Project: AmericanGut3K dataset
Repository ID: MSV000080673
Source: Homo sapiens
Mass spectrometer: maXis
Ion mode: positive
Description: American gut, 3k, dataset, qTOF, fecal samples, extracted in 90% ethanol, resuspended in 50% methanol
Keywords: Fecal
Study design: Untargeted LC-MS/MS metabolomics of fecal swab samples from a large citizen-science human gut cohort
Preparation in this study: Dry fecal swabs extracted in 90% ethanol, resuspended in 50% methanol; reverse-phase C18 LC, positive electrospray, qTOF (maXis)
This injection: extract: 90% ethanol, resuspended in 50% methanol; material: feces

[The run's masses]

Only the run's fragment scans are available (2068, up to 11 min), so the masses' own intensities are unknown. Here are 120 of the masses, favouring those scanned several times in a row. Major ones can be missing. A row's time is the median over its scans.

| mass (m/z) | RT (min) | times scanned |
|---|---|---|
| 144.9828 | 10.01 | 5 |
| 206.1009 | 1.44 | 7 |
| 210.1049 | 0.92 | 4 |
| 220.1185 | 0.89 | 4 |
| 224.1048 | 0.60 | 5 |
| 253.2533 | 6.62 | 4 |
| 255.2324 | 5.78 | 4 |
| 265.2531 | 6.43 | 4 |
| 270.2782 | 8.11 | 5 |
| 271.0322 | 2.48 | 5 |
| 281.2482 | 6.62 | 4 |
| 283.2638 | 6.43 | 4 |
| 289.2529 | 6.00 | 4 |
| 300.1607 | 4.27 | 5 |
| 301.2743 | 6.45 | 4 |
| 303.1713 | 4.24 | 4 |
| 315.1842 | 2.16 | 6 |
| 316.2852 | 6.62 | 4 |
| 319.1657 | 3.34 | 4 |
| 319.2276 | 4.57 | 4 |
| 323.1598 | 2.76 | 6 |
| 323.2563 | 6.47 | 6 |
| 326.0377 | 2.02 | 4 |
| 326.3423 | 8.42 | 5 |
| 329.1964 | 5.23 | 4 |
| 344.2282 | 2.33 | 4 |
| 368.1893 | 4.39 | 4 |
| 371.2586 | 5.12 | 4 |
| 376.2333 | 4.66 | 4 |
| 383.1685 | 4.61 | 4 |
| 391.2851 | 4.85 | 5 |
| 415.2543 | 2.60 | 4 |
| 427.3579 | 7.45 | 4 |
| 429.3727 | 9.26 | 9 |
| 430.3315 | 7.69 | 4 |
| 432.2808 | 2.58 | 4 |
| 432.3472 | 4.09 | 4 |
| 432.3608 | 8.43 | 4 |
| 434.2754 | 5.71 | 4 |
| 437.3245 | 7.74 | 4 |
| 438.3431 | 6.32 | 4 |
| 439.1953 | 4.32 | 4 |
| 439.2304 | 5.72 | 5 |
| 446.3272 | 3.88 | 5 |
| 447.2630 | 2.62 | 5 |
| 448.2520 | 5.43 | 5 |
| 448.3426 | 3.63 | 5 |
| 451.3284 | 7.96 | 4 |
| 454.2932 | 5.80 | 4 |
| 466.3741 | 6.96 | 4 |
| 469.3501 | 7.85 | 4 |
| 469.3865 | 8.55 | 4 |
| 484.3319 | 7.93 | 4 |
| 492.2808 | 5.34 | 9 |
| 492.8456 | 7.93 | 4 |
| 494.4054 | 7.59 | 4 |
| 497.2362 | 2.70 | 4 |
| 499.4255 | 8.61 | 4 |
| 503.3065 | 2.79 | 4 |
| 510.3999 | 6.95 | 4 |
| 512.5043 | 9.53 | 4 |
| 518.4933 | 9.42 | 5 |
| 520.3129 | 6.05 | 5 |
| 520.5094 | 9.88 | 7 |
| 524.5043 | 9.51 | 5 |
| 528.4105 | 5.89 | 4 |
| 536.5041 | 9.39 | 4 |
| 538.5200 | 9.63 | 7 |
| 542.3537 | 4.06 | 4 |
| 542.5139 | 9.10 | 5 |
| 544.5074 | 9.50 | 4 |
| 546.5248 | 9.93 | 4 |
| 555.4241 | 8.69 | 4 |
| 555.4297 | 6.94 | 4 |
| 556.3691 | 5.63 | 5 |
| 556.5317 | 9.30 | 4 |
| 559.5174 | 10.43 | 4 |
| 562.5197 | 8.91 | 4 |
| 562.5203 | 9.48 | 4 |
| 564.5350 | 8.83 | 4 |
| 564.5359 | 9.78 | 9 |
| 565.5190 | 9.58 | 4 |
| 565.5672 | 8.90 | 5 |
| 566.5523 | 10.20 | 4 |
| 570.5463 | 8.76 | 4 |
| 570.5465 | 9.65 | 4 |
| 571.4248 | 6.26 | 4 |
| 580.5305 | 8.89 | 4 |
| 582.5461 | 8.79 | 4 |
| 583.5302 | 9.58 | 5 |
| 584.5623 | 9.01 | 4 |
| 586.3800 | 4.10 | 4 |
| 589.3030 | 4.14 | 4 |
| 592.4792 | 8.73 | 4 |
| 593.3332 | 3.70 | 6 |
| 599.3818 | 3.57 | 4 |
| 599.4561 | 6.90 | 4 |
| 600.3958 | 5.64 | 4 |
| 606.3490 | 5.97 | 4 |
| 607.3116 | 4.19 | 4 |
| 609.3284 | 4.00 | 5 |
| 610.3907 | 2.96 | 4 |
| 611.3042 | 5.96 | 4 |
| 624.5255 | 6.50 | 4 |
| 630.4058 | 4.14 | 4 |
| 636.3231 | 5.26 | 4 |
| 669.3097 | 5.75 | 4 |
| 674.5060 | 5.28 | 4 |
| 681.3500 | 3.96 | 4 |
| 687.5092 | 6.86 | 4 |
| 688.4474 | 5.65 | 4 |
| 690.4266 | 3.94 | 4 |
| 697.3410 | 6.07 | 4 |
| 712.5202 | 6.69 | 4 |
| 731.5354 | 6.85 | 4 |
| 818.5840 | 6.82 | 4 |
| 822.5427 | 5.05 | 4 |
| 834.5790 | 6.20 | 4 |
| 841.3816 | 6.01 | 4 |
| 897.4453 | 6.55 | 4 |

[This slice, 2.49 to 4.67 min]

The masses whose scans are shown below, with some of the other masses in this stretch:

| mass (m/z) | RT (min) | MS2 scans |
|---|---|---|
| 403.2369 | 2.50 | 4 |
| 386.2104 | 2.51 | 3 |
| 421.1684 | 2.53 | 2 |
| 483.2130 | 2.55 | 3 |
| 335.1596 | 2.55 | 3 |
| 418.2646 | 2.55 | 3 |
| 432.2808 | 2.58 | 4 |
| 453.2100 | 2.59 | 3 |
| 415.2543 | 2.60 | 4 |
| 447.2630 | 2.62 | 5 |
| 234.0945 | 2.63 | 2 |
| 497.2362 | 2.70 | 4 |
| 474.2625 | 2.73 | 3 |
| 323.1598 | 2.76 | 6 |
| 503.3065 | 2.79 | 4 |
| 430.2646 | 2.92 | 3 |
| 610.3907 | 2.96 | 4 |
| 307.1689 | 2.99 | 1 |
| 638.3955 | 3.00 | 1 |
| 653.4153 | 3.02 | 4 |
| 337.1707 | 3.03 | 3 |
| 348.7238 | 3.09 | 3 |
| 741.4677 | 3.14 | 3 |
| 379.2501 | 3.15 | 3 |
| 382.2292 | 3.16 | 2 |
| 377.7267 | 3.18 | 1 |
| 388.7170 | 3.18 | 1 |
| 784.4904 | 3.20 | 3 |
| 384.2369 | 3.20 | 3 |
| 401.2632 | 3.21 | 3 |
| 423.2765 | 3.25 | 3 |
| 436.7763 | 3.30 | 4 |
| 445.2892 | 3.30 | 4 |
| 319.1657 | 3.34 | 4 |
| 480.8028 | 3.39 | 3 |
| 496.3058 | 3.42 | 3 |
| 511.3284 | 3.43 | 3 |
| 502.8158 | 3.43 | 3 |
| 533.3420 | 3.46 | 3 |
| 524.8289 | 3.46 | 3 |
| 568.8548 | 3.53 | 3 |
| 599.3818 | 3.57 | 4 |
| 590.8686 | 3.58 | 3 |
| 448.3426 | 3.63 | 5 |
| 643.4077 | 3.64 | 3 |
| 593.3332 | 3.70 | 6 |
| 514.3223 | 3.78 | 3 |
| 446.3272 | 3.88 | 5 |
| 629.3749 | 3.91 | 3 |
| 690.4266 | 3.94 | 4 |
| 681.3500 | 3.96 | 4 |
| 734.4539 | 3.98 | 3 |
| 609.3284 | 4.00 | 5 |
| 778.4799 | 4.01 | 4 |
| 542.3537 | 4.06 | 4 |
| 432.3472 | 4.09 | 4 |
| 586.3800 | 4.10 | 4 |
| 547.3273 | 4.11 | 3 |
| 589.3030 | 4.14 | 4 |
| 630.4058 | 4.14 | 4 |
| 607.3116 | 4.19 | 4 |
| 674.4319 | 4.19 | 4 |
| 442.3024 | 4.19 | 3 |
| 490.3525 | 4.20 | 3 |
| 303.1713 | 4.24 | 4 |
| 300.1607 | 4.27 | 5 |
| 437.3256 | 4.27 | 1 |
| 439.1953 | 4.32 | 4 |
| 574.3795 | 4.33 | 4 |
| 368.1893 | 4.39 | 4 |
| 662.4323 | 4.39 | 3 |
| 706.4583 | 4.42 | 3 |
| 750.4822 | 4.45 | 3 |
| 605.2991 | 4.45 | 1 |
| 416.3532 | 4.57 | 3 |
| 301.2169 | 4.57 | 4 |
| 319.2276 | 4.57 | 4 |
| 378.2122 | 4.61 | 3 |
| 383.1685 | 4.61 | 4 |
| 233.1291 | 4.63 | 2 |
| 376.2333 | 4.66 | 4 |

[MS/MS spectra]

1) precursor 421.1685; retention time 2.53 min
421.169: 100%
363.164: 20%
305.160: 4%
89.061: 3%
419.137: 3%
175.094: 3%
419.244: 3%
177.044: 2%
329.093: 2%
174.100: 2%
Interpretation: Ion formula probably C16H30NaO11+.
Annotated peaks: 89.061 = C4H9O2+; 305.160 = C14H25O7+; 421.169 = precursor

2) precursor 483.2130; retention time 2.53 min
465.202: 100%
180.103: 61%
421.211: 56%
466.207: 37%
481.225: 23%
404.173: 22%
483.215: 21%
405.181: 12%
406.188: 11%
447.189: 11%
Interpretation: Ion C26H31N2O7+, likely [M+H]+ of C26H30N2O7; structure open. A better scan would help confirm this.
Annotated peaks: 180.103 = C10H14NO2+; 404.173 = C24H24N2O4+•; 405.181 = C24H25N2O4+ loss of C2H6O3; 406.188 = C21H28NO7+ loss of C5H3N; 465.202 = C26H29N2O6+ loss of H2O; 483.215 = precursor

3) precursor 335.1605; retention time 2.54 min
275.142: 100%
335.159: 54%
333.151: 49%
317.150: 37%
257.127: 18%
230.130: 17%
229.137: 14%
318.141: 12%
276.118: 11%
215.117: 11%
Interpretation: Ion C17H23N2O5+, likely [M+H]+ of C17H22N2O5; structure open. Much of the strong signal is not assigned to this ion.

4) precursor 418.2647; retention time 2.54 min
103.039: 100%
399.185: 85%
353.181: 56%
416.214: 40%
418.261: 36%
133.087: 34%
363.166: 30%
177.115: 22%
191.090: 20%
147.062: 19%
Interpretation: Small ions: 103.039 C4H7O3+. No confident formula. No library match.

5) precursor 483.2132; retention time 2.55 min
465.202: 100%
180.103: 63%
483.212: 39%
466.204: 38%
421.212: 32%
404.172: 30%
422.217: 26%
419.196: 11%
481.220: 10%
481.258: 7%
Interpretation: Ion C26H31N2O7+, likely [M+H]+ of C26H30N2O7; structure open. A better scan would help confirm this.
Annotated peaks: 180.103 = C10H14NO2+; 404.172 = C21H26NO7+ loss of C5H5N; 419.196 = C25H27N2O4+ loss of CH2O2 + H2O; 421.212 = C25H29N2O4+ loss of CH2O3; 465.202 = C26H29N2O6+ loss of H2O; 483.212 = precursor

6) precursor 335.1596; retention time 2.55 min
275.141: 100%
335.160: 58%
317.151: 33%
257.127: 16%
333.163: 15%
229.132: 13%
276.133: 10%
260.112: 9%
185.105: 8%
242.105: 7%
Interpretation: Ion formula probably C17H23N2O5+. A better scan would help confirm this.

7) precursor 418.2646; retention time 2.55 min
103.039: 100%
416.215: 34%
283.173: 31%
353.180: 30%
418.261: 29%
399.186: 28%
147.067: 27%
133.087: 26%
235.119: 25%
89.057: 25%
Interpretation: Small ions: 147.067 C7H7N4+, 103.039 C4H7O3+. No confident formula. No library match.

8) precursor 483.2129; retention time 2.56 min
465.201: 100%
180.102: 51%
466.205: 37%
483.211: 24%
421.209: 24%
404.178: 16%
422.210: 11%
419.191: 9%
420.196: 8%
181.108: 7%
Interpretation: Ion formula C26H31N2O7+; adduct and structure open. A better scan would help confirm this.

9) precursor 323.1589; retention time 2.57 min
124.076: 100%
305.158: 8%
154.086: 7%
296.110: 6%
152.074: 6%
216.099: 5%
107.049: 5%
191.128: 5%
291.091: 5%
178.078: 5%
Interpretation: Ion formula probably C16H23N2O5+. A better scan would help confirm this.
Annotated peaks: 107.049 = C7H7O+; 124.076 = C7H10NO+; 154.086 = C8H12NO2+; 191.128 = C9H19O4+

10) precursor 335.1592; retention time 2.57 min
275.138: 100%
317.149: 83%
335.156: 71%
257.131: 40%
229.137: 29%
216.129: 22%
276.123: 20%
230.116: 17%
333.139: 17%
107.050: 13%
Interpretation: Losses from the precursor: H2O to 317.149, C2H4O2 to 275.138. No confident formula. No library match.

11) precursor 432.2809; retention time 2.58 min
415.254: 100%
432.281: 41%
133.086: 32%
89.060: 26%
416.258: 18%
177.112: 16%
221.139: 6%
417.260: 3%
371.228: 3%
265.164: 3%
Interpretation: [M+NH4]+ of C18H38O10, probably Nonaethylene glycol, OCCOCCOCCOCCOCCOCCOCCOCCOCCO. Likely class: Organooxygen compounds.
Annotated peaks: 89.060 = C4H9O2+ (*CCOCCO); 177.112 = C8H17O4+ (*CCOCCOCCOCCO); 221.139 = C10H21O5+ (*CCOCCOCCOCCOCCO); 415.254 = C18H39O10+ loss of NH3; 432.281 = precursor
Possible structures for C18H38O10 [M+NH4]+ (probability): Nonaethylene glycol, OCCOCCOCCOCCOCCOCCOCCOCCOCCO (0.87); none of these (0.13)

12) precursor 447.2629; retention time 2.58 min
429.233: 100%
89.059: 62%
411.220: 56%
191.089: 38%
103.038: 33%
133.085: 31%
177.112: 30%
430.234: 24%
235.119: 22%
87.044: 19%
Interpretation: Small ions: 89.059 C4H9O2+, 87.044 C4H7O2+. Often a marker: 89.059 (polyethylene glycol unit); isomers are possible. No confident formula. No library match.

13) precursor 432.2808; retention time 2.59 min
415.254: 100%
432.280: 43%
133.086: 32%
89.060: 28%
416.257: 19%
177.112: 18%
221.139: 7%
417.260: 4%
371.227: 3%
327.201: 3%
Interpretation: [M+NH4]+ of C18H38O10, probably Nonaethylene glycol, OCCOCCOCCOCCOCCOCCOCCOCCOCCO. Likely class: Organooxygen compounds.
Annotated peaks: 89.060 = C4H9O2+ (*CCOCCO); 177.112 = C8H17O4+ (*CCOCCOCCOCCO); 221.139 = C10H21O5+ (*CCOCCOCCOCCOCCO); 415.254 = C18H39O10+ loss of NH3; 432.280 = precursor
Possible structures for C18H38O10 [M+NH4]+ (probability): Nonaethylene glycol, OCCOCCOCCOCCOCCOCCOCCOCCOCCO (0.87); none of these (0.13)

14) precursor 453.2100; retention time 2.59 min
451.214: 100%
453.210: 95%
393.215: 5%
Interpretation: Appears at about the same time as scan 11, and together they fit one molecule, C18H38O10, as [M+NH4]+ there and [M+K]+ here. So this ion is probably C18H38KO10+.

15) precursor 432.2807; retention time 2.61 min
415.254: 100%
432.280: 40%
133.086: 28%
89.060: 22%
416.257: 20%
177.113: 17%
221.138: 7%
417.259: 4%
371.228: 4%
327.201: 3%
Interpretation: [M+NH4]+ of C18H38O10, probably Nonaethylene glycol, OCCOCCOCCOCCOCCOCCOCCOCCOCCO. Likely class: Organooxygen compounds.
Annotated peaks: 89.060 = C4H9O2+ (*CCOCCO); 177.113 = C8H17O4+ (*CCOCCOCCOCCO); 221.138 = C10H21O5+ (*CCOCCOCCOCCOCCO); 415.254 = C18H39O10+ loss of NH3; 432.280 = precursor
Possible structures for C18H38O10 [M+NH4]+ (probability): Nonaethylene glycol, OCCOCCOCCOCCOCCOCCOCCOCCOCCO (0.87); none of these (0.13)

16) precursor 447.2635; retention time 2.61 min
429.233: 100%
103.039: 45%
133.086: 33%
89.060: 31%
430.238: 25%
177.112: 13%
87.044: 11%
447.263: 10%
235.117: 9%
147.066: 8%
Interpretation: Small ions: 103.039 C4H7O3+, 89.060 C4H9O2+, 87.044 C4H7O2+. Often a marker: 89.060 (polyethylene glycol unit); isomers are possible. No confident formula. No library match.

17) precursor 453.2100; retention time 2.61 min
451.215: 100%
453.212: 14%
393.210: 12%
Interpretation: Elutes with scan 11, and together they fit one molecule, C18H38O10, as [M+NH4]+ there and [M+K]+ here. So this ion is probably C18H38KO10+.

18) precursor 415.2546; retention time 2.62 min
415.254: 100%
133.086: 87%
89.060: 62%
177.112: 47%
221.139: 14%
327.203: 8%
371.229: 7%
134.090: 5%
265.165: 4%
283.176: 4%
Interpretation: Appears at about the same time as scan 11, and the two masses fit one molecule, C18H38O10, as [M+NH4]+ there and [M+H]+ here. Level 2: Nonaethylene glycol | C18H38O10 | [M+H]+ | OCCOCCOCCOCCOCCOCCOCCOCCOCCO. Compound class: Organooxygen compounds.
Annotated peaks: 89.060 = C4H9O2+ (*CCOCCO); 177.112 = C8H17O4+ (*CCOCCOCCOCCO); 221.139 = C10H21O5+ (*CCOCCOCCOCCOCCO); 265.165 = C12H25O6+ (*CCOCCOCCOCCOCCOCCO); 283.176 = C12H27O7+ (*OCCOCCOCCOCCOCCOCCO); 371.229 = C16H35O9+ loss of C2H4O; 415.254 = precursor

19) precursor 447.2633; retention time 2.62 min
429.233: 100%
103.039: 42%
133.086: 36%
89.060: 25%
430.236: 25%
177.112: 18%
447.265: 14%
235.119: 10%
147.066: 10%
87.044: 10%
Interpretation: Small ions: 103.039 C4H7O3+, 89.060 C4H9O2+, 87.044 C4H7O2+. Often a marker: 89.060 (polyethylene glycol unit); isomers are possible. No confident formula. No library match.

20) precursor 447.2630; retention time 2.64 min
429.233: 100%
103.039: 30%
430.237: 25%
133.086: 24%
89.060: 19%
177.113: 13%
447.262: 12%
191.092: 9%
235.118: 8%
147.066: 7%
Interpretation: Small ions: 147.066 C6H11O4+, 103.039 C4H7O3+, 89.060 C4H9O2+. Often a marker: 89.060 (polyethylene glycol unit); isomers are possible. No confident formula. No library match.

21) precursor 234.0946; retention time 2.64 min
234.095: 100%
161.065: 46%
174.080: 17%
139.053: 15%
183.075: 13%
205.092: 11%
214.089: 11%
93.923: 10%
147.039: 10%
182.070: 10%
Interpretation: Losses from the precursor: HF to 214.089. No confident formula. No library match.

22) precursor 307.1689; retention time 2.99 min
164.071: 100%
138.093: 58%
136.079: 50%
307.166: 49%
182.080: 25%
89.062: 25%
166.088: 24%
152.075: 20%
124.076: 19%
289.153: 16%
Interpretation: No confident formula. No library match.

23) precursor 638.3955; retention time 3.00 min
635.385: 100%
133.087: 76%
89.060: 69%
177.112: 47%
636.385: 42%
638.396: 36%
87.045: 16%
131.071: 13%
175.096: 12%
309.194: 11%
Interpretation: Ion C27H60NO15+, likely [M+NH4]+ of C27H56O15; structure open. Likely class: Organooxygen compounds.
Annotated peaks: 87.045 = C4H7O2+; 89.060 = C4H9O2+; 131.071 = C6H11O3+; 175.096 = C8H15O4+; 177.112 = C8H17O4+; 309.194 = C17H27NO4+•; 638.396 = precursor
Possible structures for C27H56O15 [M+NH4]+ (probability): OCCOCCOCCOCCOCCOCCOCCOCCOCCOCCOCCOCCOCCOCO (in silico) (0.06); OCCOCCOCCOCCOCCOCCOCCOCCOCCOCCOCCOCCOCC(O)CO (in silico) (0.05); none of these (0.89)

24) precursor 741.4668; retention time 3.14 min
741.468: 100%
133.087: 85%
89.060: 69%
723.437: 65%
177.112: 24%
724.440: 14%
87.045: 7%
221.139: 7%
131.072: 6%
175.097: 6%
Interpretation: Small ions: 89.060 C4H9O2+, 87.045 C4H7O2+. Often a marker: 89.060 (polyethylene glycol unit); isomers are possible. Formula candidates: C42H65N2O9+ 0.16. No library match.

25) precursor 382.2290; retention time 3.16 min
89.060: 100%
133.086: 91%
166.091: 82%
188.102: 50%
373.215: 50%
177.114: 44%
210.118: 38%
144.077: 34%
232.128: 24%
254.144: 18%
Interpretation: Small ions: 144.077 C5H10N3O2+, 89.060 C4H9O2+. Often a marker: 89.060 (polyethylene glycol unit); isomers are possible. No confident formula. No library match.

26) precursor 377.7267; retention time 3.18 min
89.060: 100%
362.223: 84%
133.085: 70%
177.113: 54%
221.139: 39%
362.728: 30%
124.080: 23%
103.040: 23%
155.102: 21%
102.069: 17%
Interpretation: Small ions: 89.060 C4H9O2+. Often a marker: 89.060 (polyethylene glycol unit); isomers are possible. No confident formula. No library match.

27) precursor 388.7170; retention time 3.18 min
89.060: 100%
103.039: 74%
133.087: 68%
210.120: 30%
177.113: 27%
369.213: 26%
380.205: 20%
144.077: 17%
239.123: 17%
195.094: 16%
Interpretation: Small ions: 103.039 C4H7O3+, 89.060 C4H9O2+. Often a marker: 89.060 (polyethylene glycol unit); isomers are possible. No confident formula. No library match.

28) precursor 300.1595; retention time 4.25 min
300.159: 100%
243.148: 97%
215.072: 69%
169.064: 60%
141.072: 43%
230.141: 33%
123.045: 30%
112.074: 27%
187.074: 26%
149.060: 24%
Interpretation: Ion formula probably C18H22NO3+.

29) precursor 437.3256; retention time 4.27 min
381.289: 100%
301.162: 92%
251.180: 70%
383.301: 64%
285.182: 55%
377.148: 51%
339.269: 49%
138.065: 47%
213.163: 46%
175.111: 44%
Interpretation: Ion formula probably C26H45O5+. A better scan would help confirm this. Much of the strong signal is not assigned to this ion.

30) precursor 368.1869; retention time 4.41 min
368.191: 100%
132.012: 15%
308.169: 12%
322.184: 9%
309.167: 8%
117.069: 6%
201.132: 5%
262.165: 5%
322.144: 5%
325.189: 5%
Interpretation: Small ions: 117.069 C9H9+. No confident formula. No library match.

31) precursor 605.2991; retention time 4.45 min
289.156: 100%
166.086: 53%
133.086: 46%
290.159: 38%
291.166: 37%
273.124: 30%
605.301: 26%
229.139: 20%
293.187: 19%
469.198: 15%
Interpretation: Ion C33H41N4O7+, likely [M+H]+ of C33H40N4O7; structure open. A better scan would help confirm this.
Annotated peaks: 166.086 = C9H12NO2+; 273.124 = C15H17N2O3+; 289.156 = C16H21N2O3+; 291.166 = C11H23N4O5+; 293.187 = C16H25N2O3+; 469.198 = C25H29N2O7+; 605.301 = precursor

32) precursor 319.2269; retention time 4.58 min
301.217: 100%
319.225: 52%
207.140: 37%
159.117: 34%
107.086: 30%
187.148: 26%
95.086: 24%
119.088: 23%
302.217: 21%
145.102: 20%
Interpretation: Losses from the precursor: H2O to 301.217. Small ions: 159.117 C12H15+, 107.086 C8H11+, 95.086 C7H11+. No confident formula. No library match.

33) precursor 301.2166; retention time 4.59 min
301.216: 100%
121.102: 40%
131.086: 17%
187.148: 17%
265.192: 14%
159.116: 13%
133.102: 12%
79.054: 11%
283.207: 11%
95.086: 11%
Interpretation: Losses from the precursor: H2O to 283.207. Small ions: 131.086 C10H11+, 121.102 C9H13+, 95.086 C7H11+, 79.054 C6H7+. No confident formula. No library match.

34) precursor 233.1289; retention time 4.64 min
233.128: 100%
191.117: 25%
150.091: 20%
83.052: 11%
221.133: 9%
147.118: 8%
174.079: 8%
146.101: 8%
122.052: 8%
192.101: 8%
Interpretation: Ion formula probably C13H17N2O2+.

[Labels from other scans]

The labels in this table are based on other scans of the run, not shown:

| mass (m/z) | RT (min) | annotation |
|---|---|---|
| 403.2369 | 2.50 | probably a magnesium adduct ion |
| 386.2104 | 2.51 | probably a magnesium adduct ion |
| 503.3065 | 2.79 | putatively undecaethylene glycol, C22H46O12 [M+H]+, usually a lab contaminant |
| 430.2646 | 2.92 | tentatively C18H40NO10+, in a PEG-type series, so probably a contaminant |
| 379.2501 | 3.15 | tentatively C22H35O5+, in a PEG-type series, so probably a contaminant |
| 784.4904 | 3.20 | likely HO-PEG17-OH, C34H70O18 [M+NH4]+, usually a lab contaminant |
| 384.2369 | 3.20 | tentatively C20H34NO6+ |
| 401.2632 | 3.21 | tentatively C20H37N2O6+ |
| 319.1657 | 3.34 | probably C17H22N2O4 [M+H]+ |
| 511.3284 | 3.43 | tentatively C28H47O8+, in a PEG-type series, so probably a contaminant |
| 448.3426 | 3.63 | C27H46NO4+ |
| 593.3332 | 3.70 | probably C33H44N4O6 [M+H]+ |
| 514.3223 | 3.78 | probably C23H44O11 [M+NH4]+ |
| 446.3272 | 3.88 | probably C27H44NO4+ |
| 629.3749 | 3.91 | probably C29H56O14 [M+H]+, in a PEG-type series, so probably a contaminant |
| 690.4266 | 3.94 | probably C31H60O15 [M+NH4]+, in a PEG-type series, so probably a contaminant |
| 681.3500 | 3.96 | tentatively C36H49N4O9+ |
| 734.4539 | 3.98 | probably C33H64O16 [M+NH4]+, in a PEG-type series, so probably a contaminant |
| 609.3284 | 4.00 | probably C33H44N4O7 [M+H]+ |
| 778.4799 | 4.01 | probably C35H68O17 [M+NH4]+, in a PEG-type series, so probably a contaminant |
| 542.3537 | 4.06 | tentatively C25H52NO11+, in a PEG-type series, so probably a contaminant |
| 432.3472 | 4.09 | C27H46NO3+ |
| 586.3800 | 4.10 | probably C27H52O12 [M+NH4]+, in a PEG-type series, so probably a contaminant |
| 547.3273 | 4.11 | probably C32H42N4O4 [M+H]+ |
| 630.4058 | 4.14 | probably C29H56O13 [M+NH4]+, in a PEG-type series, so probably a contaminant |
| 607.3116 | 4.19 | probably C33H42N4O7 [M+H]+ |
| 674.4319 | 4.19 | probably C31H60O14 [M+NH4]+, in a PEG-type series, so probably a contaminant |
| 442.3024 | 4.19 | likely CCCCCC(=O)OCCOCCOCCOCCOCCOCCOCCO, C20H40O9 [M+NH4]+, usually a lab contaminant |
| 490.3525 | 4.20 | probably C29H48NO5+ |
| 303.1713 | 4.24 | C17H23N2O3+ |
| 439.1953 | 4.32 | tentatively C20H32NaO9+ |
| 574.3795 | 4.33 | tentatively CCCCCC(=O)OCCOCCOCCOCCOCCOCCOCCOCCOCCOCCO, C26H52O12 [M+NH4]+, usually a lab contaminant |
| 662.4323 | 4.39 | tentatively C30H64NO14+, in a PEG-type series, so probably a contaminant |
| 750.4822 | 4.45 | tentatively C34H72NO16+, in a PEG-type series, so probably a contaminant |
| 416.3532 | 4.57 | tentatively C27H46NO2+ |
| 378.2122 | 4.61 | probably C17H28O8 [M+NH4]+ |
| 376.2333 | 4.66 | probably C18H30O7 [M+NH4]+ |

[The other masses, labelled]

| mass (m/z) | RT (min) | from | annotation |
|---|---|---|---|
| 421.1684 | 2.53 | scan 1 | tentatively C16H30NaO11+ |
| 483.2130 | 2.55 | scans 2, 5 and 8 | probably C26H30N2O7 [M+H]+ |
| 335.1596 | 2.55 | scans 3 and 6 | probably C17H22N2O5 [M+H]+ (the spectrum may be mixed) |
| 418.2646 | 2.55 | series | probably an ethoxylated polymer, in a series 44.026 Da apart in neutral mass |
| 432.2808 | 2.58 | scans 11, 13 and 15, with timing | probably [M+NH4]+ of the molecule that gives 415.2543 (putatively Nonaethylene glycol), usually a lab contaminant |
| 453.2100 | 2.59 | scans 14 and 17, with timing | probably [M+K]+ of the molecule that gives 415.2543 (putatively Nonaethylene glycol), usually a lab contaminant |
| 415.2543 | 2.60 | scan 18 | putatively Nonaethylene glycol, C18H38O10 [M+H]+, usually a lab contaminant |
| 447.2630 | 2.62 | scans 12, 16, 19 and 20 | not assigned |
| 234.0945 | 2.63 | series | probably an ethoxylated polymer, in a series 44.026 Da apart in neutral mass |
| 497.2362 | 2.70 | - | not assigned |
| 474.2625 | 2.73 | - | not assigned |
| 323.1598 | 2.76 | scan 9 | tentatively C16H23N2O5+ |
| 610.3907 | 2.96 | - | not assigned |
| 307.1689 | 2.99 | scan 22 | not assigned |
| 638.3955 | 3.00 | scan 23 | probably C27H56O15 [M+NH4]+, in a PEG-type series, so probably a contaminant |
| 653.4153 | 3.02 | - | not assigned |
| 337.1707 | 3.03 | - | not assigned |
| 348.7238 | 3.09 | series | probably an ethoxylated polymer, in a series 44.026 Da apart in neutral mass |
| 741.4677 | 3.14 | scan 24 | not assigned |
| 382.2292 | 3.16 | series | probably an ethoxylated polymer, in a series 44.026 Da apart in neutral mass |
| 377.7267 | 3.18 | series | probably an ethoxylated polymer, in a series 44.026 Da apart in neutral mass |
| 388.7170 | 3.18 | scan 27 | not assigned |
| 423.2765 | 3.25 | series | probably an ethoxylated polymer, in a series 44.026 Da apart in neutral mass |
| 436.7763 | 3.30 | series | probably an ethoxylated polymer, in a series 44.026 Da apart in neutral mass |
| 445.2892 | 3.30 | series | probably an ethoxylated polymer, in a series 44.026 Da apart in neutral mass |
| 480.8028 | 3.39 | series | probably an ethoxylated polymer, in a series 44.026 Da apart in neutral mass |
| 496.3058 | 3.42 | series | probably an ethoxylated polymer, in a series 44.026 Da apart in neutral mass |
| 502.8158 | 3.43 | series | probably an ethoxylated polymer, in a series 44.026 Da apart in neutral mass |
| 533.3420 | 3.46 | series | probably an ethoxylated polymer, in a series 44.026 Da apart in neutral mass |
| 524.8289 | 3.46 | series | probably an ethoxylated polymer, in a series 44.026 Da apart in neutral mass |
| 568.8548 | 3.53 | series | probably an ethoxylated polymer, in a series 44.026 Da apart in neutral mass |
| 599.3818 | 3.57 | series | probably an ethoxylated polymer, in a series 44.026 Da apart in neutral mass |
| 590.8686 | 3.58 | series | probably an ethoxylated polymer, in a series 44.026 Da apart in neutral mass |
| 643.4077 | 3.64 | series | probably an ethoxylated polymer, in a series 44.026 Da apart in neutral mass |
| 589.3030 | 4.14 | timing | probably [M+H-H2O]+ of the molecule that gives 607.3116 (C33H42N4O7) |
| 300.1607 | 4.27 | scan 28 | tentatively C18H22NO3+ |
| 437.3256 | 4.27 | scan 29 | tentatively C26H45O5+ (the spectrum may be mixed) |
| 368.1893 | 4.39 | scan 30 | not assigned |
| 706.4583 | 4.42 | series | probably an ethoxylated polymer, in a series 44.026 Da apart in neutral mass |
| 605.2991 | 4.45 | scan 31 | probably C33H40N4O7 [M+H]+ |
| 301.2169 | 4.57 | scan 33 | not assigned |
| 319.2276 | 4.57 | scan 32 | not assigned |
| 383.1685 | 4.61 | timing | probably [M+Na]+ of the molecule that gives 378.2122 (C17H28O8) |
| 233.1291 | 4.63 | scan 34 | tentatively C13H17N2O2+ |

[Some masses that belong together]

- At 2.60 min, 3 masses probably come from one molecule, putatively Nonaethylene glycol (C18H38O10), usually a lab contaminant: 415.2543 [M+H]+, 432.2808 [M+NH4]+ and 453.2100 [M+K]+.
- At 4.19 min, 2 masses probably come from one molecule, C33H42N4O7: 607.3116 [M+H]+ and 589.3030 [M+H-H2O]+.
- At 4.61 min, 2 masses probably come from one molecule, C17H28O8: 378.2122 [M+NH4]+ and 383.1685 [M+Na]+.